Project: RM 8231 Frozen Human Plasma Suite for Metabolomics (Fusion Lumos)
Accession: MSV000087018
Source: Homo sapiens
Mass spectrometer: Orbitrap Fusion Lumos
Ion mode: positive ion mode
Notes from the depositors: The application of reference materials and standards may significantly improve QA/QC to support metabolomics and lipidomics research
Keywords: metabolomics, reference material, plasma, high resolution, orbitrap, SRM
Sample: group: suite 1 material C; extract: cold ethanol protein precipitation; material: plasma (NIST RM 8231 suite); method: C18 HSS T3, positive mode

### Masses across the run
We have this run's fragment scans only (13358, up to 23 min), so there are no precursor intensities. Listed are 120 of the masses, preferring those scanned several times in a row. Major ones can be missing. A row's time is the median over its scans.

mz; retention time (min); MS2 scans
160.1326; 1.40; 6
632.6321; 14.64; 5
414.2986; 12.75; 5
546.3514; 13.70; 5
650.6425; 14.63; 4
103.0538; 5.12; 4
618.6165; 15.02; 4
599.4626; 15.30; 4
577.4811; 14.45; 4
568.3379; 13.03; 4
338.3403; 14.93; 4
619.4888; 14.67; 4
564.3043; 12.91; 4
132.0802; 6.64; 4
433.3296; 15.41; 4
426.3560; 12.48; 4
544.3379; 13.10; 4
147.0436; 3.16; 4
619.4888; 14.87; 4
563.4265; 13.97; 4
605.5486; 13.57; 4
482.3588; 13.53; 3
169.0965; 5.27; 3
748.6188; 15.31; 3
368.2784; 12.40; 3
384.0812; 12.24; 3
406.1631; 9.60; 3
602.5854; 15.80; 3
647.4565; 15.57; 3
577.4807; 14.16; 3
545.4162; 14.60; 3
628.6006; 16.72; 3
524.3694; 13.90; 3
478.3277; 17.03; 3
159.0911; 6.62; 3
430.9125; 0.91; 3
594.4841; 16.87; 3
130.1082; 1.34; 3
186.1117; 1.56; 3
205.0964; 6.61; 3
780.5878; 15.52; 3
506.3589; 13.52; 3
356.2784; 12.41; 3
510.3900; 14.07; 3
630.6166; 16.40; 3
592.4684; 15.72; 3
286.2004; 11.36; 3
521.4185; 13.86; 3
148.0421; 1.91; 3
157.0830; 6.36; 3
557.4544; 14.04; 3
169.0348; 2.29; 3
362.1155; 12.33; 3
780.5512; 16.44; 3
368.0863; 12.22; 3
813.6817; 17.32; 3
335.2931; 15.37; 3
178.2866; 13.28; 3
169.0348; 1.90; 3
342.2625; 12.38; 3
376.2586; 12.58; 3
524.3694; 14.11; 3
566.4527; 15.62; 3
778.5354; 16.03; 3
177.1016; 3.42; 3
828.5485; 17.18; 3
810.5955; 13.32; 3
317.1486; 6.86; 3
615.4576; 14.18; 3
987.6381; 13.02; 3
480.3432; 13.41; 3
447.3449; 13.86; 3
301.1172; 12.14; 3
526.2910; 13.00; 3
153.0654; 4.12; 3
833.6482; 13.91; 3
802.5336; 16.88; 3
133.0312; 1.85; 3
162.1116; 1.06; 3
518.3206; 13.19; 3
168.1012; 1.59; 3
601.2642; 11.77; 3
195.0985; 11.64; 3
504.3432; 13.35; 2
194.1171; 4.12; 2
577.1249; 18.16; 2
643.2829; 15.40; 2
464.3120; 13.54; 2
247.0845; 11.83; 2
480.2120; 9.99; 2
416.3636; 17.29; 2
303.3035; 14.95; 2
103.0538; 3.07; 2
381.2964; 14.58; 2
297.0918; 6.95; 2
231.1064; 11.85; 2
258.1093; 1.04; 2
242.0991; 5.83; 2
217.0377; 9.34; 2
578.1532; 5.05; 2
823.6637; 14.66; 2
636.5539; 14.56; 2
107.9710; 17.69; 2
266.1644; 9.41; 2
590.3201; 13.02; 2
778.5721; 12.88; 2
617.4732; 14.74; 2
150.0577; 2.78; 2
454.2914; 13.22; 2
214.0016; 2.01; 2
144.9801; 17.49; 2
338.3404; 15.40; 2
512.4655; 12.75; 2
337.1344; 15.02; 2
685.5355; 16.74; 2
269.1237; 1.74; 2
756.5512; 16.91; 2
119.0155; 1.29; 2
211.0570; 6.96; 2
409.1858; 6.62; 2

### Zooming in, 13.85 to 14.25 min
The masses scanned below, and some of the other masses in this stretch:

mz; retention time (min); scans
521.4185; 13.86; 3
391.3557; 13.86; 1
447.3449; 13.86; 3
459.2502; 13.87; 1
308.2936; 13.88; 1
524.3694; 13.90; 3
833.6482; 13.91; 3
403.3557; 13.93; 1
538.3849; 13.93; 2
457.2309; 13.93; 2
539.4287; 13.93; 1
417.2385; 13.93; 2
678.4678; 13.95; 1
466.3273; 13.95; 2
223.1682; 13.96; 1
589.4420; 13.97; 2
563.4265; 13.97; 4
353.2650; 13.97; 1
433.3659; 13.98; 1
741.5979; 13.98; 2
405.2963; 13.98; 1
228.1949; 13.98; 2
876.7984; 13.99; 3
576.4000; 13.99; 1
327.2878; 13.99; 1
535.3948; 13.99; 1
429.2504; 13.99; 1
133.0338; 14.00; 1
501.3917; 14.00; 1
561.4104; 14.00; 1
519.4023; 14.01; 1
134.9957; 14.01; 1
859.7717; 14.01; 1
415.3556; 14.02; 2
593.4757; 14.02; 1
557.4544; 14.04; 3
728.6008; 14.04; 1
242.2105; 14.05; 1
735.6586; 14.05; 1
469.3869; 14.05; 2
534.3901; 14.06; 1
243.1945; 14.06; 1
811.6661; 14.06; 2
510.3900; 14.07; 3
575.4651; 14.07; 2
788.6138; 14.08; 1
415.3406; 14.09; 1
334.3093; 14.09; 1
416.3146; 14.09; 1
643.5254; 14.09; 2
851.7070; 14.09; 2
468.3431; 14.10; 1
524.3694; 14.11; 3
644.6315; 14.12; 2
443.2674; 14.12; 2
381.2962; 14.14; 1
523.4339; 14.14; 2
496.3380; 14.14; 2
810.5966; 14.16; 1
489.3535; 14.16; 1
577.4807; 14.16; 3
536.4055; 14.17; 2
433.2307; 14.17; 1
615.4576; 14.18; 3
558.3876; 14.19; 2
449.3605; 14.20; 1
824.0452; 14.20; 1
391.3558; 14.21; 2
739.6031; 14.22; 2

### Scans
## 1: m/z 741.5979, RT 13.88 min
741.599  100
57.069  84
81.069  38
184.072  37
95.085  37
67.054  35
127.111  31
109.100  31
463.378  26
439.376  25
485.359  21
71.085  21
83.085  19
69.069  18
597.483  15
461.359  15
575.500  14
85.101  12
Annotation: Fragments with one fitting formula: 127.111 C8H15O+, 109.100 C8H13+, 95.085 C7H11+, 85.101 C6H13+, 83.085 C6H11+, 81.069 C6H9+, 71.085 C5H11+, 69.069 C5H9+, 67.054 C5H7+, 57.069 C4H9+.

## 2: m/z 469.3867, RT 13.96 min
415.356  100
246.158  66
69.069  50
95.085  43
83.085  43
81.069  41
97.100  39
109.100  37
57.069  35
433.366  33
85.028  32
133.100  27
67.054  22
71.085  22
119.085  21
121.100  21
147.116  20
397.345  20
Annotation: Fragments with one fitting formula: 147.116 C11H15+, 133.100 C10H13+, 121.100 C9H13+, 119.085 C9H11+, 109.100 C8H13+, 97.100 C7H13+, 95.085 C7H11+, 85.028 C4H5O2+, 83.085 C6H11+, 81.069 C6H9+, 71.085 C5H11+, 69.069 C5H9+, 67.054 C5H7+, 57.069 C4H9+.

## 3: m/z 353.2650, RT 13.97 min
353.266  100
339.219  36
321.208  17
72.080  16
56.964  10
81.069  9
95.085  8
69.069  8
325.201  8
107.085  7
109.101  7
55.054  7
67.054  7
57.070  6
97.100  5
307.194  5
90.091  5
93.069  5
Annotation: Best ion formula, uncertain: C19H38NaO4+.

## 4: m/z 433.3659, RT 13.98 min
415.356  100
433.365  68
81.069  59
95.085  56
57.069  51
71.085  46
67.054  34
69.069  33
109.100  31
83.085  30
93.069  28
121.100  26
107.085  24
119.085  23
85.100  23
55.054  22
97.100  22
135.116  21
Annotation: Composition C28H49O3+; not identified further. (p = 0.99).
Peaks: m/z 433.365 C28H49O3+ precursor; m/z 415.356 C28H47O2+ (H2O lost); m/z 135.116 C10H15+; m/z 121.100 C9H13+; m/z 119.085 C9H11+; m/z 109.100 C8H13+; m/z 107.085 C8H11+; m/z 97.100 C7H13+; m/z 95.085 C7H11+; m/z 93.069 C7H9+; m/z 85.100 C6H13+; m/z 83.085 C6H11+; m/z 81.069 C6H9+; m/z 71.085 C5H11+; m/z 69.069 C5H9+; m/z 67.054 C5H7+; m/z 57.069 C4H9+; m/z 55.054 C4H7+

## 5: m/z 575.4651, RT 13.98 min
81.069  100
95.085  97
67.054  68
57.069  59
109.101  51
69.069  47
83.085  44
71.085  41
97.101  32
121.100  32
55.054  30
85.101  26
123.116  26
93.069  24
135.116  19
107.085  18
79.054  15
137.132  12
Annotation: Best ion formula, uncertain: C36H63O5+.
Peaks: m/z 137.132 C10H17+; m/z 135.116 C10H15+; m/z 123.116 C9H15+; m/z 121.100 C9H13+; m/z 109.101 C8H13+; m/z 107.085 C8H11+; m/z 97.101 C7H13+; m/z 95.085 C7H11+; m/z 93.069 C7H9+; m/z 85.101 C6H13+; m/z 83.085 C6H11+; m/z 81.069 C6H9+; m/z 79.054 C6H7+; m/z 71.085 C5H11+; m/z 69.069 C5H9+; m/z 67.054 C5H7+; m/z 57.069 C4H9+; m/z 55.054 C4H7+

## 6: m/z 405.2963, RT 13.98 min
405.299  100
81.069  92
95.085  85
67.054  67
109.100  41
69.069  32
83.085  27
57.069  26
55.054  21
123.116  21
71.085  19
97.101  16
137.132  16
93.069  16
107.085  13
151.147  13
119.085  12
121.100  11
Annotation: Fragments with one fitting formula: 151.147 C11H19+, 137.132 C10H17+, 123.116 C9H15+, 121.100 C9H13+, 119.085 C9H11+, 109.100 C8H13+, 107.085 C8H11+, 97.101 C7H13+, 95.085 C7H11+, 93.069 C7H9+, 83.085 C6H11+, 81.069 C6H9+, 71.085 C5H11+, 69.069 C5H9+, 67.054 C5H7+, 57.069 C4H9+, 55.054 C4H7+. Ranked ion formulas (unconfirmed): C23H42NaO4+, score 0.12.

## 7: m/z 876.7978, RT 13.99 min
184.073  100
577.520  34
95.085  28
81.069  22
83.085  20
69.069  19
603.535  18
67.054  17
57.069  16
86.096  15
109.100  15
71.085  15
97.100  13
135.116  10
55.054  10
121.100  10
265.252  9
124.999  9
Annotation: Fragments with one fitting formula: 135.116 C10H15+, 121.100 C9H13+, 109.100 C8H13+, 97.100 C7H13+, 95.085 C7H11+, 86.096 C5H12N+, 83.085 C6H11+, 81.069 C6H9+, 71.085 C5H11+, 69.069 C5H9+, 67.054 C5H7+, 57.069 C4H9+, 55.054 C4H7+.

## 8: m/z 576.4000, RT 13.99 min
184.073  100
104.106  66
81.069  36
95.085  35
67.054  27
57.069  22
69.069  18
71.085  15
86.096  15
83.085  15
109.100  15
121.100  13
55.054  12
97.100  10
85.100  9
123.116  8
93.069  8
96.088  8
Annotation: Lipid: LPC 22:2 (C30H58NO7P, [M+H]+).
Peaks: m/z 184.073 C5H15NO4P+; m/z 123.116 C9H15+; m/z 121.100 C9H13+; m/z 109.100 C8H13+; m/z 104.106 C5H14NO+; m/z 97.100 C7H13+; m/z 95.085 C7H11+; m/z 93.069 C7H9+; m/z 86.096 C5H12N+; m/z 85.100 C6H13+; m/z 83.085 C6H11+; m/z 81.069 C6H9+; m/z 71.085 C5H11+; m/z 69.069 C5H9+; m/z 67.054 C5H7+; m/z 57.069 C4H9+; m/z 55.054 C4H7+

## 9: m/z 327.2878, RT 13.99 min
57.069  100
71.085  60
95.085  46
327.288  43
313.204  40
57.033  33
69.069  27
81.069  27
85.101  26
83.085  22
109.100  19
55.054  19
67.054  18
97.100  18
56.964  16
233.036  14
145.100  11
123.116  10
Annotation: Tentatively the lipid MG 17:0 (C20H40O4, [M+H-H2O]+). (p = 0.52).
Peaks: m/z 327.288 C20H39O3+ precursor; m/z 145.100 C11H13+; m/z 123.116 C9H15+; m/z 109.100 C8H13+; m/z 97.100 C7H13+; m/z 95.085 C7H11+; m/z 85.101 C6H13+; m/z 83.085 C6H11+; m/z 81.069 C6H9+; m/z 71.085 C5H11+; m/z 69.069 C5H9+; m/z 67.054 C5H7+; m/z 57.069 C4H9+; m/z 57.033 C3H5O+; m/z 55.054 C4H7+

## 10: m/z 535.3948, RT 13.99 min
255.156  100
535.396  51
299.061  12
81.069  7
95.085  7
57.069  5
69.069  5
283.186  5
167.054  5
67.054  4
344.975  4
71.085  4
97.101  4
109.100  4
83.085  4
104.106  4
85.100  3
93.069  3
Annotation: Fragments with one fitting formula: 95.085 C7H11+, 81.069 C6H9+, 69.069 C5H9+, 57.069 C4H9+. Ranked ion formulas (unconfirmed): C30H56NaO6+, score 0.11.

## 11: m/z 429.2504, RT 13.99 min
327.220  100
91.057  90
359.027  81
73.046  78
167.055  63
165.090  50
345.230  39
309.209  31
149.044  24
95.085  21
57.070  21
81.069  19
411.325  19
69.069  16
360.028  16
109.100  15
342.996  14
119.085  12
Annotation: Reads as metal adduct ion. A better scan would help confirm this. (p = 0.71)

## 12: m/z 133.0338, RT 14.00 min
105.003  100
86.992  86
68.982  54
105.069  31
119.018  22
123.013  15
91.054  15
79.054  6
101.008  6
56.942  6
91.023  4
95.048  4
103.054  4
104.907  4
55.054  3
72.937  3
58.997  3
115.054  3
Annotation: Reads as magnesium adduct ion (MgC3H9O4+). (p = 0.97)

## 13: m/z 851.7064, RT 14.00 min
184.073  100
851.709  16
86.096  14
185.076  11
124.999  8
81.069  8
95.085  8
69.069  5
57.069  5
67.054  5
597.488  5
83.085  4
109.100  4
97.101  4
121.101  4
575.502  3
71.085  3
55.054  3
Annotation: Fragments with one fitting formula: 95.085 C7H11+, 86.096 C5H12N+, 81.069 C6H9+, 69.069 C5H9+.

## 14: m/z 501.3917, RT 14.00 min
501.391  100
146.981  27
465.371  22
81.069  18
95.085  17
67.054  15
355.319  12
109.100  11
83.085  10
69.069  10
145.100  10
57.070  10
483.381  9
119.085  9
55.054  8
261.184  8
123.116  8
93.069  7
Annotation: Composition C32H53O4+; not identified further. A better scan would help confirm this. (p = 0.94).
Peaks: m/z 501.391 C32H53O4+ precursor; m/z 483.381 C32H51O3+ (H2O lost); m/z 465.371 C32H49O2+ (2 H2O lost); m/z 355.319 C22H43O3+; m/z 145.100 C11H13+; m/z 123.116 C9H15+; m/z 119.085 C9H11+; m/z 109.100 C8H13+; m/z 95.085 C7H11+; m/z 93.069 C7H9+; m/z 83.085 C6H11+; m/z 81.069 C6H9+; m/z 69.069 C5H9+; m/z 67.054 C5H7+; m/z 57.070 C4H9+; m/z 55.054 C4H7+

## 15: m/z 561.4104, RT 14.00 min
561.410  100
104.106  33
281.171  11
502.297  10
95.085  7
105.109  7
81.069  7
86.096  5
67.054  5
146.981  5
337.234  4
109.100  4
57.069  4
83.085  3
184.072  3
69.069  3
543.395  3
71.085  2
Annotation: Fragments with one fitting formula: 109.100 C8H13+, 104.106 C5H14NO+, 95.085 C7H11+, 86.096 C5H12N+, 83.085 C6H11+, 81.069 C6H9+, 71.085 C5H11+, 69.069 C5H9+, 67.054 C5H7+, 57.069 C4H9+.

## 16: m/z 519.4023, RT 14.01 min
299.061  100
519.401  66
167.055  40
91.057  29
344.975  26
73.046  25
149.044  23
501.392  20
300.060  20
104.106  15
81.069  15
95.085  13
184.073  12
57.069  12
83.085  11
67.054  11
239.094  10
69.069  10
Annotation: Reads as siloxane background ion. A better scan would help confirm this. (p = 0.93)

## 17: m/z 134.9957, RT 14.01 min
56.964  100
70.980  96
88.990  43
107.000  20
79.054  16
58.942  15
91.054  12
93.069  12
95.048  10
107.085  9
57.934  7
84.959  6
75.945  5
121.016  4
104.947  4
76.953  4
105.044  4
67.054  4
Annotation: Reads as calcium adduct ion (CaC2H7O4+). (p = 0.93)

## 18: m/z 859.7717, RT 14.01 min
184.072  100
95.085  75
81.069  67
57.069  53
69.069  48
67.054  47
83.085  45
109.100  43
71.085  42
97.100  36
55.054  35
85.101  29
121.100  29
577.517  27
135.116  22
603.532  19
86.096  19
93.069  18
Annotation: Fragments with one fitting formula: 135.116 C10H15+, 121.100 C9H13+, 109.100 C8H13+, 97.100 C7H13+, 95.085 C7H11+, 93.069 C7H9+, 86.096 C5H12N+, 85.101 C6H13+, 83.085 C6H11+, 81.069 C6H9+, 71.085 C5H11+, 69.069 C5H9+, 67.054 C5H7+, 57.069 C4H9+, 55.054 C4H7+.

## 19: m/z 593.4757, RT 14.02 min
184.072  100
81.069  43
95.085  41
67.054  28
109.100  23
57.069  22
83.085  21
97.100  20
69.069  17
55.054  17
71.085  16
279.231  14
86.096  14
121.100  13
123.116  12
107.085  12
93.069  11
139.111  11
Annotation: Fragments with one fitting formula: 139.111 C9H15O+, 123.116 C9H15+, 121.100 C9H13+, 109.100 C8H13+, 107.085 C8H11+, 97.100 C7H13+, 95.085 C7H11+, 93.069 C7H9+, 86.096 C5H12N+, 83.085 C6H11+, 81.069 C6H9+, 71.085 C5H11+, 69.069 C5H9+, 67.054 C5H7+, 57.069 C4H9+, 55.054 C4H7+.

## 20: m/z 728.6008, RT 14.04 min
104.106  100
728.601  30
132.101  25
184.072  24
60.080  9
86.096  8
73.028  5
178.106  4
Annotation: Best ion formula, uncertain: C42H82NO8+.
Peaks: m/z 728.601 C42H82NO8+ precursor; m/z 178.106 C7H16NO4+; m/z 132.101 C6H14NO2+; m/z 104.106 C5H14NO+; m/z 86.096 C5H12N+; m/z 73.028 C3H5O2+; m/z 60.080 C3H10N+

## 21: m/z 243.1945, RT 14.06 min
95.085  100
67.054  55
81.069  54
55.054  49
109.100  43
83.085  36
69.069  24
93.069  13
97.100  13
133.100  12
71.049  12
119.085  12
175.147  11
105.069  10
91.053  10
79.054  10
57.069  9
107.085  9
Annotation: C14H27O3+; most likely C14H26O3 as [M+H]+. No structure assigned. (p = 0.94).
Peaks: m/z 175.147 C13H19+; m/z 133.100 C10H13+; m/z 119.085 C9H11+; m/z 109.100 C8H13+; m/z 107.085 C8H11+; m/z 105.069 C8H9+; m/z 97.100 C7H13+; m/z 95.085 C7H11+; m/z 93.069 C7H9+; m/z 91.053 C7H7+; m/z 83.085 C6H11+; m/z 81.069 C6H9+; m/z 79.054 C6H7+; m/z 71.049 C4H7O+; m/z 69.069 C5H9+; m/z 67.054 C5H7+; m/z 57.069 C4H9+; m/z 55.054 C4H7+

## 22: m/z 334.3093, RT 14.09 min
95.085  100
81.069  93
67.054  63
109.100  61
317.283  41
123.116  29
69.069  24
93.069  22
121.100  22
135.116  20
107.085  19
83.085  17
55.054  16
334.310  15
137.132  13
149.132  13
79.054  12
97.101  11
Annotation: Composition C22H40NO+; not identified further. (p = 1.00).
Peaks: m/z 334.310 C22H40NO+ precursor; m/z 149.132 C11H17+; m/z 137.132 C10H17+; m/z 135.116 C10H15+; m/z 123.116 C9H15+; m/z 121.100 C9H13+; m/z 109.100 C8H13+; m/z 107.085 C8H11+; m/z 97.101 C7H13+; m/z 95.085 C7H11+; m/z 93.069 C7H9+; m/z 83.085 C6H11+; m/z 81.069 C6H9+; m/z 79.054 C6H7+; m/z 69.069 C5H9+; m/z 67.054 C5H7+; m/z 55.054 C4H7+

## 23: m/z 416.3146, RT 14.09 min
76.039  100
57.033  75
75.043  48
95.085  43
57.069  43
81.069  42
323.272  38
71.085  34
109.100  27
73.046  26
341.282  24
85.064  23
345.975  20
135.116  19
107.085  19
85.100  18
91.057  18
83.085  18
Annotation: [M+H-H2O]+ of C26H43NO4, probably Glycolithocholic acid, CC(CCC(=O)NCC(=O)O)C1CCC2C3CCC4CC(O)CCC4(C)C3CCC12C. (p = 0.80). Class: Steroids and steroid derivatives.
Candidates for C26H43NO4 [M+H-H2O]+, with the chance of each: Glycolithocholic acid, CC(CCC(=O)NCC(=O)O)C1CCC2C3CCC4CC(O)CCC4(C)C3CCC12C 0.80; none of these 0.20
Peaks: m/z 341.282 C24H37O+ (C2H5NO2 lost); m/z 323.272 C24H35+ (C2H7NO3 lost); m/z 135.116 C10H15+; m/z 109.100 C8H13+; m/z 107.085 C8H11+; m/z 95.085 C7H11+; m/z 85.100 C6H13+; m/z 85.064 C5H9O+; m/z 83.085 C6H11+; m/z 81.069 C6H9+; m/z 76.039 C2H6NO2+; m/z 75.043 C3H7O2+; m/z 71.085 C5H11+; m/z 57.069 C4H9+; m/z 57.033 C3H5O+

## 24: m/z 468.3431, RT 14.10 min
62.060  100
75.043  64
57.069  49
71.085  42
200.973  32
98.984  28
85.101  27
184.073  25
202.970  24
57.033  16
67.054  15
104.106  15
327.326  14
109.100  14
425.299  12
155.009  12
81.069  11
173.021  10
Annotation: Composition C23H51NO6P+; not identified further. (p = 1.00). Class: Glycerophospholipids.
Peaks: m/z 425.299 C21H46O6P+ (C2H5N lost); m/z 184.073 C5H15NO4P+; m/z 173.021 C3H10O6P+; m/z 155.009 C3H8O5P+; m/z 109.100 C8H13+; m/z 104.106 C5H14NO+; m/z 98.984 H4O4P+; m/z 85.101 C6H13+; m/z 81.069 C6H9+; m/z 75.043 C3H7O2+; m/z 71.085 C5H11+; m/z 67.054 C5H7+; m/z 62.060 C2H8NO+; m/z 57.069 C4H9+; m/z 57.033 C3H5O+

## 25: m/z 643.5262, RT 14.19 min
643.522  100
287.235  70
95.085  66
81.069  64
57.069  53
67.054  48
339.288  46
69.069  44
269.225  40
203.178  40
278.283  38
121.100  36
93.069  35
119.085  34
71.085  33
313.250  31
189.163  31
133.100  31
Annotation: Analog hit: DG 36:6 | [M+H]+ | delta +30.0470 | +C2H6. Ion C41H71O5+, neutral C41H70O5. Treat the relationship as a lead only.
Peaks: m/z 643.522 C41H71O5+ precursor; m/z 203.178 C15H23+; m/z 189.163 C14H21+; m/z 133.100 C10H13+; m/z 121.100 C9H13+; m/z 119.085 C9H11+; m/z 95.085 C7H11+; m/z 93.069 C7H9+; m/z 81.069 C6H9+; m/z 71.085 C5H11+; m/z 69.069 C5H9+; m/z 67.054 C5H7+; m/z 57.069 C4H9+

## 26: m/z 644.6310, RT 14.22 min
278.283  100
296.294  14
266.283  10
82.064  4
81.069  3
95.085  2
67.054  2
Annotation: C43H82NO2+; most likely C43H83NO3 as [M+H-H2O]+. No structure assigned. (p = 0.98). Class: Sphingolipids.
Peaks: m/z 296.294 C19H38NO+; m/z 278.283 C19H36N+; m/z 266.283 C18H36N+; m/z 82.064 C5H8N+

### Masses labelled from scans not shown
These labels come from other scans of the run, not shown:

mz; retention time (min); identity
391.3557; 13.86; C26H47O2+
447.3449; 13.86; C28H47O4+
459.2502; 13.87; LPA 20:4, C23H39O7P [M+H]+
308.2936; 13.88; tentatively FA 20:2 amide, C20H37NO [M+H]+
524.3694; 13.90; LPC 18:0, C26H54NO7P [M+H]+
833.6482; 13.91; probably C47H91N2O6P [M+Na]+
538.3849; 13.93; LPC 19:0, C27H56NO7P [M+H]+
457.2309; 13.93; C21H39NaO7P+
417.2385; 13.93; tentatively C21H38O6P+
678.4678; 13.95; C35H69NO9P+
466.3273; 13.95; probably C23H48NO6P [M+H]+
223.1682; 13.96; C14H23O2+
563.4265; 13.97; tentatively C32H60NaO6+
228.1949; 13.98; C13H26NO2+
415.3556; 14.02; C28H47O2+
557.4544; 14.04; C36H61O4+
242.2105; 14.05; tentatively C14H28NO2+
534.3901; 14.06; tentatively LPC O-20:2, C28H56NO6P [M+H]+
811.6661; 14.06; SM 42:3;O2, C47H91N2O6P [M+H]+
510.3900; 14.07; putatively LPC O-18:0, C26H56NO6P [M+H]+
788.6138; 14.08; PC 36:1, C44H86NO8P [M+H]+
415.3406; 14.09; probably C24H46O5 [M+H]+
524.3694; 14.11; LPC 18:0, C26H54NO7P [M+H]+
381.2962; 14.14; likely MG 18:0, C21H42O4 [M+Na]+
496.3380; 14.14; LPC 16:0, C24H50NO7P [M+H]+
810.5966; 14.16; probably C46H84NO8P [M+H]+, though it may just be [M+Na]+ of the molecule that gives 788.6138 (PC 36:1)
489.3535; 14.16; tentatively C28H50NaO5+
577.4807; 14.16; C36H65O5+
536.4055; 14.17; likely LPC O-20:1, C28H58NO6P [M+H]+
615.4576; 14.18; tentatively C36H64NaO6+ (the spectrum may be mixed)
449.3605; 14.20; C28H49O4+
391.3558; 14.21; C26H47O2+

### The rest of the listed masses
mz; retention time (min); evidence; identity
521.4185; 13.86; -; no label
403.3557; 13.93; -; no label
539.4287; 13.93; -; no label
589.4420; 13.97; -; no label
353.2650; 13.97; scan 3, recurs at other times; tentatively C19H38NaO4+ (perhaps background, or a peak's tail)
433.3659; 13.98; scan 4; C28H49O3+
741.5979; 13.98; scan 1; no label
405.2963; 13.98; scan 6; no label
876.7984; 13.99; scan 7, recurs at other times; no label (perhaps background, or a peak's tail)
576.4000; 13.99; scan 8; LPC 22:2, C30H58NO7P [M+H]+
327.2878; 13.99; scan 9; tentatively MG 17:0, C20H40O4 [M+H-H2O]+
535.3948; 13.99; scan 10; no label
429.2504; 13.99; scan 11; probably a metal adduct ion
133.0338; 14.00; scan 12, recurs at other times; probably a magnesium adduct ion (perhaps background, or a peak's tail)
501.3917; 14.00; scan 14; probably C32H53O4+
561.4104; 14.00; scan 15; no label
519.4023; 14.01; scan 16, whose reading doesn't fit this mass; no label
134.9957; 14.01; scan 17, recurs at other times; probably a calcium adduct ion (perhaps background, or a peak's tail)
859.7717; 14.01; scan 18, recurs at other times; no label (perhaps background, or a peak's tail)
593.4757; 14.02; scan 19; no label
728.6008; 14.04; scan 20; tentatively C42H82NO8+
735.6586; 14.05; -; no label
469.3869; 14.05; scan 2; no label
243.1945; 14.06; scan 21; probably C14H26O3 [M+H]+
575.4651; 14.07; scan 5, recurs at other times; tentatively C36H63O5+ (perhaps background, or a peak's tail)
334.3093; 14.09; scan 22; C22H40NO+
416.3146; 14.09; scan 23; likely Glycolithocholic acid, C26H43NO4 [M+H-H2O]+
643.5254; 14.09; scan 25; probably C41H70O5 [M+H]+
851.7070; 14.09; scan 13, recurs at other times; no label (perhaps background, or a peak's tail)
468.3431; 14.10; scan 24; C23H51NO6P+
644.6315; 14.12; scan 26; probably C43H83NO3 [M+H-H2O]+
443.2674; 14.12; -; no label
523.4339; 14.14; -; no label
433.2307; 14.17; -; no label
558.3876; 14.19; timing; probably [M+Na]+ of the molecule that gives 536.4055 (likely LPC O-20:1)
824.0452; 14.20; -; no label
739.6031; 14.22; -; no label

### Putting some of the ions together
- At 14.17 min, 2 masses probably come from one molecule, likely LPC O-20:1 (C28H58NO6P): 536.4055 [M+H]+ and 558.3876 [M+Na]+.